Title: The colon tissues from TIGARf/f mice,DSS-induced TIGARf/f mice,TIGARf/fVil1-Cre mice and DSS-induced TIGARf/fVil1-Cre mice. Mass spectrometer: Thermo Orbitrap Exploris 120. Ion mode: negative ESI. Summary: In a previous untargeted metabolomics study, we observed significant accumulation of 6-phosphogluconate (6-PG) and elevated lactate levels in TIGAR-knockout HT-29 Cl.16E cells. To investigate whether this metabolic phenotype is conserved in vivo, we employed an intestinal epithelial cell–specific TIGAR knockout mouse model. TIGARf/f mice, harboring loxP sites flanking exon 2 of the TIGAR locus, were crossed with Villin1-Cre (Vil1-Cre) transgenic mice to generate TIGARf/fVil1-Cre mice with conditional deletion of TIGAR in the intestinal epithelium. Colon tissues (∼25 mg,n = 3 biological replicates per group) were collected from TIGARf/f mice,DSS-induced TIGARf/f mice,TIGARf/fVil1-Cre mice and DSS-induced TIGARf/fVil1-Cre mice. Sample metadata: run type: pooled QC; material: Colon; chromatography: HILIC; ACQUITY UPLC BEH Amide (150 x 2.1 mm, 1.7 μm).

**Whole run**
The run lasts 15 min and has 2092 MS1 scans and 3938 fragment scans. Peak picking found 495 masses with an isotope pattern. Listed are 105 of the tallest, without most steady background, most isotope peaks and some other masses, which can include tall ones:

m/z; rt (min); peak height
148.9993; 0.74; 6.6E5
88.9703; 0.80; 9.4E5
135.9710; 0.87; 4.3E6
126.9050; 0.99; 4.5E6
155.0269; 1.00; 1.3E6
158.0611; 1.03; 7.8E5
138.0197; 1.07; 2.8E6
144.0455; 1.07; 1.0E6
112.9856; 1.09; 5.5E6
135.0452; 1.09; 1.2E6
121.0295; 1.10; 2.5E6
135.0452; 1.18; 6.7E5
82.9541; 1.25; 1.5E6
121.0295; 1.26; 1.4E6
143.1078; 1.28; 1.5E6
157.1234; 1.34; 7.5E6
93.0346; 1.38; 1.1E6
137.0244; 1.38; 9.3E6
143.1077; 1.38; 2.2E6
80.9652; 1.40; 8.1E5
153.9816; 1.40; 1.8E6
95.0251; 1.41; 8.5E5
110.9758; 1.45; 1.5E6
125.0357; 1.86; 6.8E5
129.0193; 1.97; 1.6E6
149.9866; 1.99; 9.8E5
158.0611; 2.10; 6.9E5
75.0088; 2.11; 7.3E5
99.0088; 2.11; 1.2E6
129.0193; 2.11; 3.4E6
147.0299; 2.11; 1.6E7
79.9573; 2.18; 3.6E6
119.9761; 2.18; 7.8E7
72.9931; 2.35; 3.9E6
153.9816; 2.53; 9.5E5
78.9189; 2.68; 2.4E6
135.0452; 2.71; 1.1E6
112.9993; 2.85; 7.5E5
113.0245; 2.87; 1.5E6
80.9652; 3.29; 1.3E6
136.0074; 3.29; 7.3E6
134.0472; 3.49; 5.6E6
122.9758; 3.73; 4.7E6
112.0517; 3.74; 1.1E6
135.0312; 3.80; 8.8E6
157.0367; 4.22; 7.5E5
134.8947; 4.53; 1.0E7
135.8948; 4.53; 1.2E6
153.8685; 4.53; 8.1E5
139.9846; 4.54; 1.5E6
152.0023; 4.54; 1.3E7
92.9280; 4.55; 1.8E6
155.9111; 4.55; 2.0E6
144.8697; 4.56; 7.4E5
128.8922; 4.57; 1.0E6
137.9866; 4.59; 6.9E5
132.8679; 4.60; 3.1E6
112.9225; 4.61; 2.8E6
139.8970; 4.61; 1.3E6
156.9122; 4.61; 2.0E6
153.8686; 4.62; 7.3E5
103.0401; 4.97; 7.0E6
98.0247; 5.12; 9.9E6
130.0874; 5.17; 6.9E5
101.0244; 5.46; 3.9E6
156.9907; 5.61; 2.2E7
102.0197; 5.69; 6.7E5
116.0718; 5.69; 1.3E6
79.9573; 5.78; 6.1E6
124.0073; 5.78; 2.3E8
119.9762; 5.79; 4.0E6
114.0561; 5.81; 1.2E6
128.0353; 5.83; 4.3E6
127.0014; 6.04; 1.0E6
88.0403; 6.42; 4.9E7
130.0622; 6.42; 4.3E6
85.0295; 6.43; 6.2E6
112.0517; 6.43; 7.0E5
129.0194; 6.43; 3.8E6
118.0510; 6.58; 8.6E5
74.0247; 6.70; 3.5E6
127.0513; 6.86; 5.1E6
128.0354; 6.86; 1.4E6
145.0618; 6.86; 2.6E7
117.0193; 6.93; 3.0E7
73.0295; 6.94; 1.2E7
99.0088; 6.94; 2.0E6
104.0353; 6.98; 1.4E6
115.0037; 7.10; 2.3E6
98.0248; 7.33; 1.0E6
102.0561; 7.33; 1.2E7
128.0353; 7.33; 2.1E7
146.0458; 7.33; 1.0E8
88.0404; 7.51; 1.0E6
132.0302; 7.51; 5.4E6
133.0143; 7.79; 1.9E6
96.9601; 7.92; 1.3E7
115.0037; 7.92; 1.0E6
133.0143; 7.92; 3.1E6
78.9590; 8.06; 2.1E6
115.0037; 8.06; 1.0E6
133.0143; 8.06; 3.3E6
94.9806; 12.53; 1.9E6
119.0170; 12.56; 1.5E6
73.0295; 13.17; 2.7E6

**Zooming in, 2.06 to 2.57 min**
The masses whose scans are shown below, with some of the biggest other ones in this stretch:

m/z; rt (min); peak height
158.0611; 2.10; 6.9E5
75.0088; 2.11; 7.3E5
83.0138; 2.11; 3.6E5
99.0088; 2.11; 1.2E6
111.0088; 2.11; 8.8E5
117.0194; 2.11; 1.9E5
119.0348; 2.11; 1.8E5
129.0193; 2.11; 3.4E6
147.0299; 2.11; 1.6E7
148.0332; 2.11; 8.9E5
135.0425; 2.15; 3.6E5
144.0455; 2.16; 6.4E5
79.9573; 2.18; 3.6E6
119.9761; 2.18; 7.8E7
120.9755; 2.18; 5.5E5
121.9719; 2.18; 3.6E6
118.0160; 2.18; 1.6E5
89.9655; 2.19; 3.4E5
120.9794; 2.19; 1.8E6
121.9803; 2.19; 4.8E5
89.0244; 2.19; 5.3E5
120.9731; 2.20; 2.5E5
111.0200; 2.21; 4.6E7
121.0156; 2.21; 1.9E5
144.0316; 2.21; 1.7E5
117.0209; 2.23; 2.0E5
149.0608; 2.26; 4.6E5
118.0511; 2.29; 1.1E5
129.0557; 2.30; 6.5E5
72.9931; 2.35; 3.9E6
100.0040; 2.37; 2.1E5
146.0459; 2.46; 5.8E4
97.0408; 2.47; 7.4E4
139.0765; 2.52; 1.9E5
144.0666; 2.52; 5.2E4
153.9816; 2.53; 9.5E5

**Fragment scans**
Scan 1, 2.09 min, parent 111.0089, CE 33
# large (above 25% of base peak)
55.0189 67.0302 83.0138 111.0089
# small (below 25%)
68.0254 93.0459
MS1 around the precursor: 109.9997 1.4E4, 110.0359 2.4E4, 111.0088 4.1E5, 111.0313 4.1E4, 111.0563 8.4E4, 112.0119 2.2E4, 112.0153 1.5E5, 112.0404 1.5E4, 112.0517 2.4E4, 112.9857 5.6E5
Likely formula C5H4O3 ([M-H]-, ion C5H3O3-).
Annotated peaks: 111.0089 = C5H3O3- precursor | 83.0138 = C4H3O2- | 55.0189 = C3H3O-
Ranked candidates for C5H4O3 [M-H]-: 13% 3-hydroxy-2H-pyran-2-one, O=c1occcc1O | 6% 2-hydroxyfuran-3-carbaldehyde, O=Cc1ccoc1O | 6% 5-hydroxyfuran-2-carbaldehyde, O=Cc1ccc(O)o1 | 4% 3-hydroxyfuran-2-carbaldehyde, O=Cc1occc1O | 4% 5-hydroxycyclopent-3-ene-1,2-dione, O=C1C=CC(O)C1=O (in silico) | 67% not listed

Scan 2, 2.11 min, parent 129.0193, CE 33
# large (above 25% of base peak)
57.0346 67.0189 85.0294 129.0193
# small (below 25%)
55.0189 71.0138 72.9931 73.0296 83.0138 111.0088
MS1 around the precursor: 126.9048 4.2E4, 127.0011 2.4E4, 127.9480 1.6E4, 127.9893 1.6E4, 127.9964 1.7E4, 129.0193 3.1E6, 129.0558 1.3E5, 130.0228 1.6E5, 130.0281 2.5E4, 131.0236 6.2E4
Composition C5H5O4-; not identified further.
Annotated peaks: 129.0193 = C5H5O4- precursor | 111.0088 = C5H3O3- | 85.0294 = C4H5O2- | 83.0138 = C4H3O2- | 73.0296 = C3H5O2- | 72.9931 = C2HO3- | 71.0138 = C3H3O2- | 67.0189 = C4H3O- | 57.0346 = C3H5O- | 55.0189 = C3H3O-

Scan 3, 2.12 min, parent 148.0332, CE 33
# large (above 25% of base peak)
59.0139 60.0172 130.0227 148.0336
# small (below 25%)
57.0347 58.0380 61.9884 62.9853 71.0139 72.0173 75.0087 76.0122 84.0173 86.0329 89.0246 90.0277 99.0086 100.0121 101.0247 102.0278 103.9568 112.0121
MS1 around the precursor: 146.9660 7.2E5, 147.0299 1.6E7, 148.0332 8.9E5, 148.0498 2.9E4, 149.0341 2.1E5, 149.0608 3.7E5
Best ion formula, uncertain: C5H7O5-. The selected precursor is its M+1 isotope peak.

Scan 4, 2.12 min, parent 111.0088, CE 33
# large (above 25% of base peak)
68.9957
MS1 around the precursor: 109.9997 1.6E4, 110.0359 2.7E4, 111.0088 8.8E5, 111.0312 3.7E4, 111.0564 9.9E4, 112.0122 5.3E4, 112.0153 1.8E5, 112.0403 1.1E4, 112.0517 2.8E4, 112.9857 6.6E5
Composition C5H3O3-; not identified further. Another ion of the same compound would help confirm this. Much of the strong signal is not assigned to this ion.

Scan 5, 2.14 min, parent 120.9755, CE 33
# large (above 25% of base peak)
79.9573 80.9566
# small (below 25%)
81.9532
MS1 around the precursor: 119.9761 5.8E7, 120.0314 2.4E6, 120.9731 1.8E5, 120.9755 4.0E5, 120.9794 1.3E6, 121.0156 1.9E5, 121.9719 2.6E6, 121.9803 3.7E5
Reads as inorganic or metal-containing ion. The spectrum may be mixed.

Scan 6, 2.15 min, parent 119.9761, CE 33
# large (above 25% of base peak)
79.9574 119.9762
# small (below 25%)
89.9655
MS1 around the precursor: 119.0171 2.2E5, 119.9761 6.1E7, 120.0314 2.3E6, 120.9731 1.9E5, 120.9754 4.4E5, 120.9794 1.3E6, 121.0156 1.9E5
Likely formula C2H3NO3S ([M-H]-, ion C2H2NO3S-).
Annotated peaks: 119.9762 = C2H2NO3S- precursor | 89.9655 = CNO2S-
Ranked candidates for C2H3NO3S [M-H]-: 45% cyanomethanesulfonic acid, N#CCS(=O)(=O)O | 3% 1H-azirine-2-sulfonic acid, O=S(=O)(O)C1=CN1 | 52% not listed

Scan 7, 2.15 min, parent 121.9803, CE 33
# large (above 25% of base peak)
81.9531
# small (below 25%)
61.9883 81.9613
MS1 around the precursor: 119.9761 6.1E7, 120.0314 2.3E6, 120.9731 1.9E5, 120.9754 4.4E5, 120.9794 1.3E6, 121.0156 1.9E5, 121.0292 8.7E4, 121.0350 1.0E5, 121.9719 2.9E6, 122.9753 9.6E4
Reads as inorganic or metal-containing ion. The spectrum may be mixed.

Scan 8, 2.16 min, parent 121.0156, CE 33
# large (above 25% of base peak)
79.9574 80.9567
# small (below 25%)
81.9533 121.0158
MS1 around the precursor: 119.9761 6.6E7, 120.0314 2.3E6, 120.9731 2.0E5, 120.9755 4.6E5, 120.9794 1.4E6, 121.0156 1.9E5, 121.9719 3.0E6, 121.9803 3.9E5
Reads as inorganic or metal-containing ion. The spectrum may be mixed.

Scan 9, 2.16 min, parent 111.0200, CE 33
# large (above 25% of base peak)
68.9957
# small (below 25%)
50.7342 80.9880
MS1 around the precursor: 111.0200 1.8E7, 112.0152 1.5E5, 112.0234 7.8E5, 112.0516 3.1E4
Composition C4H3N2O2-; not identified further. A better scan would help confirm this. Much of the strong signal is not assigned to this ion.

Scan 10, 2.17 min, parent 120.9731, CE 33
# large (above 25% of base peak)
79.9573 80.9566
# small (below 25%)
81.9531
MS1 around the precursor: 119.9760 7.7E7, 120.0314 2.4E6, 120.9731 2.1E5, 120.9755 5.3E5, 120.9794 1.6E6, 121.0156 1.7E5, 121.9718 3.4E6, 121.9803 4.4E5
Reads as inorganic or metal-containing ion. The spectrum may be mixed.

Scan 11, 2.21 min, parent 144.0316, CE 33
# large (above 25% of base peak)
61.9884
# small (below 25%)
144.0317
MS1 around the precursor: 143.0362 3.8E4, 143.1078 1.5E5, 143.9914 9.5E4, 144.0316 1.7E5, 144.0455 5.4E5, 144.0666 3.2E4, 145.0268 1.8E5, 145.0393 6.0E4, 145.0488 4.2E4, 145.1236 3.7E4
Best ion formula, uncertain: C6H2N5-. The spectrum may be mixed.

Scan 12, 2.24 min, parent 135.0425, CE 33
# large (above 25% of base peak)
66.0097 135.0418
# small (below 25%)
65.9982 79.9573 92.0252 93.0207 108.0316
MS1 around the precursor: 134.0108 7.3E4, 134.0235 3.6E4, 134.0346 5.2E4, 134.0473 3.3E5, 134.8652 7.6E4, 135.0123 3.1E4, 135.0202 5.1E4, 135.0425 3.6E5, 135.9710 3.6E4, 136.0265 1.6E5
Likely formula C4H4N6 ([M-H]-, ion C4H3N6-).

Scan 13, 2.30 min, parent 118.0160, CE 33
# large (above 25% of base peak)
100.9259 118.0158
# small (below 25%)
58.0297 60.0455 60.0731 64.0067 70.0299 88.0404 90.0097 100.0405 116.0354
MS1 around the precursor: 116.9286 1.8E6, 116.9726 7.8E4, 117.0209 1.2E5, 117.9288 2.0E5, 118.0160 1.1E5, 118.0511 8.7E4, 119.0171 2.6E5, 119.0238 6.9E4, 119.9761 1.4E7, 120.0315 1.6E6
By mass alone: 70.0299 C3H4NO-, 58.0297 C2H4NO-. The spectrum may be mixed.

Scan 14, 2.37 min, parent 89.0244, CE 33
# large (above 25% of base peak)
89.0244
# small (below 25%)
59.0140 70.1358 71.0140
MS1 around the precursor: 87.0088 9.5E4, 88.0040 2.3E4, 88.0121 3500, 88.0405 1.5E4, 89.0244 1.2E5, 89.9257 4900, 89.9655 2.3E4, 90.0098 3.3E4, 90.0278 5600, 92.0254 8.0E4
[M-H]- of C3H6O3; a weak lead is Glyceraldehyde, O=CC(O)CO or something close to it.
Annotated peaks: 89.0244 = C3H5O3- precursor | 71.0140 = C3H3O2- | 59.0140 = C2H3O2-

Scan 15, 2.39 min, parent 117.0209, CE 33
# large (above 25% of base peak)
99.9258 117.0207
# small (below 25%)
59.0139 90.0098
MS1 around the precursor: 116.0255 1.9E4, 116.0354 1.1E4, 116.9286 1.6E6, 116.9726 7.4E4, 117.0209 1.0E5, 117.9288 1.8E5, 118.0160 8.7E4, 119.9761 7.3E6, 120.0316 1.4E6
Reads as inorganic or metal-containing ion. The spectrum may be mixed.

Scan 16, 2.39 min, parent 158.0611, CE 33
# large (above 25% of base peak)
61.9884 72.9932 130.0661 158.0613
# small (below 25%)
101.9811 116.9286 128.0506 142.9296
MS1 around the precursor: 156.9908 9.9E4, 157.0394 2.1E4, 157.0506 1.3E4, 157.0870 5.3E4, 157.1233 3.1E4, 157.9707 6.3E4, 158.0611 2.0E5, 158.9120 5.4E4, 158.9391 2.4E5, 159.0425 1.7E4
Composition C10H8NO-; not identified further.

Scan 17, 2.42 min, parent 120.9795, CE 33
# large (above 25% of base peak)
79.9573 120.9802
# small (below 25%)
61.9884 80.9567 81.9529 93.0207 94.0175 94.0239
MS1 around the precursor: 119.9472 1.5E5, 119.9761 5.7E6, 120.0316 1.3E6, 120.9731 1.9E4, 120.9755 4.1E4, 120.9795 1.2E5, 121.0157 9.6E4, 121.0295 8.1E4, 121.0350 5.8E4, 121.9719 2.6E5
Composition C2H2NO3S-; not identified further. The selected precursor is its M+1 isotope peak. The spectrum may be mixed.

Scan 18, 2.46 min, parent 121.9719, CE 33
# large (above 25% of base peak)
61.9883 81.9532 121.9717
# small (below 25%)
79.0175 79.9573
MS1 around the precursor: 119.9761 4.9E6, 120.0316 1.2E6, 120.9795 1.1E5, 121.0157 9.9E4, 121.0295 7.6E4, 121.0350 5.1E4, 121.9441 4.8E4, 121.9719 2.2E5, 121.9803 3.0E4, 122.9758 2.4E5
Reads as inorganic or metal-containing ion.

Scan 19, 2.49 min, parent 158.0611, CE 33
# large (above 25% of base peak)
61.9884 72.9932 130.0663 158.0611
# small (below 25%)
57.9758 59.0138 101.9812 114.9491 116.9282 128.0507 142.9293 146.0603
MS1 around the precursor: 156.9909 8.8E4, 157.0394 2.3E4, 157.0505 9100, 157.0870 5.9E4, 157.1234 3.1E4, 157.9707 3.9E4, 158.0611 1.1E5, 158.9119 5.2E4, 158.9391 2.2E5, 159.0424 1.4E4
Composition C10H8NO-; not identified further. Much of the strong signal is not assigned to this ion.

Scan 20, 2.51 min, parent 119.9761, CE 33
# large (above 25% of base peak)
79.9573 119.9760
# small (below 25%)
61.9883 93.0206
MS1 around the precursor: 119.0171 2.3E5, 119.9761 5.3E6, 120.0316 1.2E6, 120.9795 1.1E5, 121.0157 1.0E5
[M-H]- of C2H3NO3S; best candidate, uncertain: cyanomethanesulfonic acid, N#CCS(=O)(=O)O.
Ranked candidates for C2H3NO3S [M-H]-: 54% cyanomethanesulfonic acid, N#CCS(=O)(=O)O | 4% 1H-azirine-2-sulfonic acid, O=S(=O)(O)C1=CN1 | 3% N-(oxomethylidene)methanesulfonamide, CS(=O)(=O)N=C=O | 3% methyl azanylidynemethanesulfonate, COS(=O)(=O)C#N | 36% not listed

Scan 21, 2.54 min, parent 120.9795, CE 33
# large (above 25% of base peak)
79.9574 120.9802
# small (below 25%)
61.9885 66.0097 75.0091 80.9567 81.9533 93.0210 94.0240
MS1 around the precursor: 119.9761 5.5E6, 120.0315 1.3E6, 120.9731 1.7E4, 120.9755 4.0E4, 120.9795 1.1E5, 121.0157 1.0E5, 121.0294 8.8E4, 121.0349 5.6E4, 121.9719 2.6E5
Likely formula C2H3NO3S ([M-H]-, ion C2H2NO3S-). The selected precursor is its M+1 isotope peak. The spectrum may be mixed.

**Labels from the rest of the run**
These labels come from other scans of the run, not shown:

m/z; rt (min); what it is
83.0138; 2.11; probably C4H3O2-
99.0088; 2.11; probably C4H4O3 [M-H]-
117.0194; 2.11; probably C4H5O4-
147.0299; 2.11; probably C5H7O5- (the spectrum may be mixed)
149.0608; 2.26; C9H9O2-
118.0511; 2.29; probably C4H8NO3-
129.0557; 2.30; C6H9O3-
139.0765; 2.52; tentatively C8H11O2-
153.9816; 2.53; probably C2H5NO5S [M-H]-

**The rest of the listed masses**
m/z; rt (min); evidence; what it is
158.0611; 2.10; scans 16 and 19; probably C10H8NO-
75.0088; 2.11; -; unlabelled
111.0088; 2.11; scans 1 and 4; probably C5H4O3 [M-H]-
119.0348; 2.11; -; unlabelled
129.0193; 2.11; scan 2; C5H5O4-
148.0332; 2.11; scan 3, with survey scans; probably an isotope peak of 147.0299
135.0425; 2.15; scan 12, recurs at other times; probably C4H4N6 [M-H]- (perhaps background, or a peak's tail)
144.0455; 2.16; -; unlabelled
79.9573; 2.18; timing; probably an in-source fragment of the molecule that gives 119.9761 (tentatively cyanomethanesulfonic acid)
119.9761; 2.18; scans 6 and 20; tentatively cyanomethanesulfonic acid, C2H3NO3S [M-H]-
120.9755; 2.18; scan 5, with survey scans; probably an isotope peak of 119.9761
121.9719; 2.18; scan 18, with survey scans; probably an isotope peak of 119.9761
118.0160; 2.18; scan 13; unlabelled
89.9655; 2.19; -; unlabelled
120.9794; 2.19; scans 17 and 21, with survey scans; probably an isotope peak of 119.9761
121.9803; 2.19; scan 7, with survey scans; probably an isotope peak of 119.9761
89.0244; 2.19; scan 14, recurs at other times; tentatively Glyceraldehyde or an isomer, C3H6O3 [M-H]- (perhaps background, or a peak's tail)
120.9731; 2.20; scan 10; probably an inorganic or metal-containing ion
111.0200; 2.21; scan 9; probably C4H3N2O2- (the spectrum may be mixed)
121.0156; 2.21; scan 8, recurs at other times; probably an inorganic or metal-containing ion (perhaps background, or a peak's tail)
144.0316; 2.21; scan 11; tentatively C6H2N5- (the spectrum may be mixed)
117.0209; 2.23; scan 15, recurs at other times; probably an inorganic or metal-containing ion (perhaps background, or a peak's tail)
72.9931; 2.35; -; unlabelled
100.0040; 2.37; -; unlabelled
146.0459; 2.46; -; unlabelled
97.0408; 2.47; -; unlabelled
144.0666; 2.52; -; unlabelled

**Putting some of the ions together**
- At 2.18 min, 2 masses probably come from one molecule, tentatively cyanomethanesulfonic acid (C2H3NO3S): 119.9761 [M-H]- and 79.9573 fragment.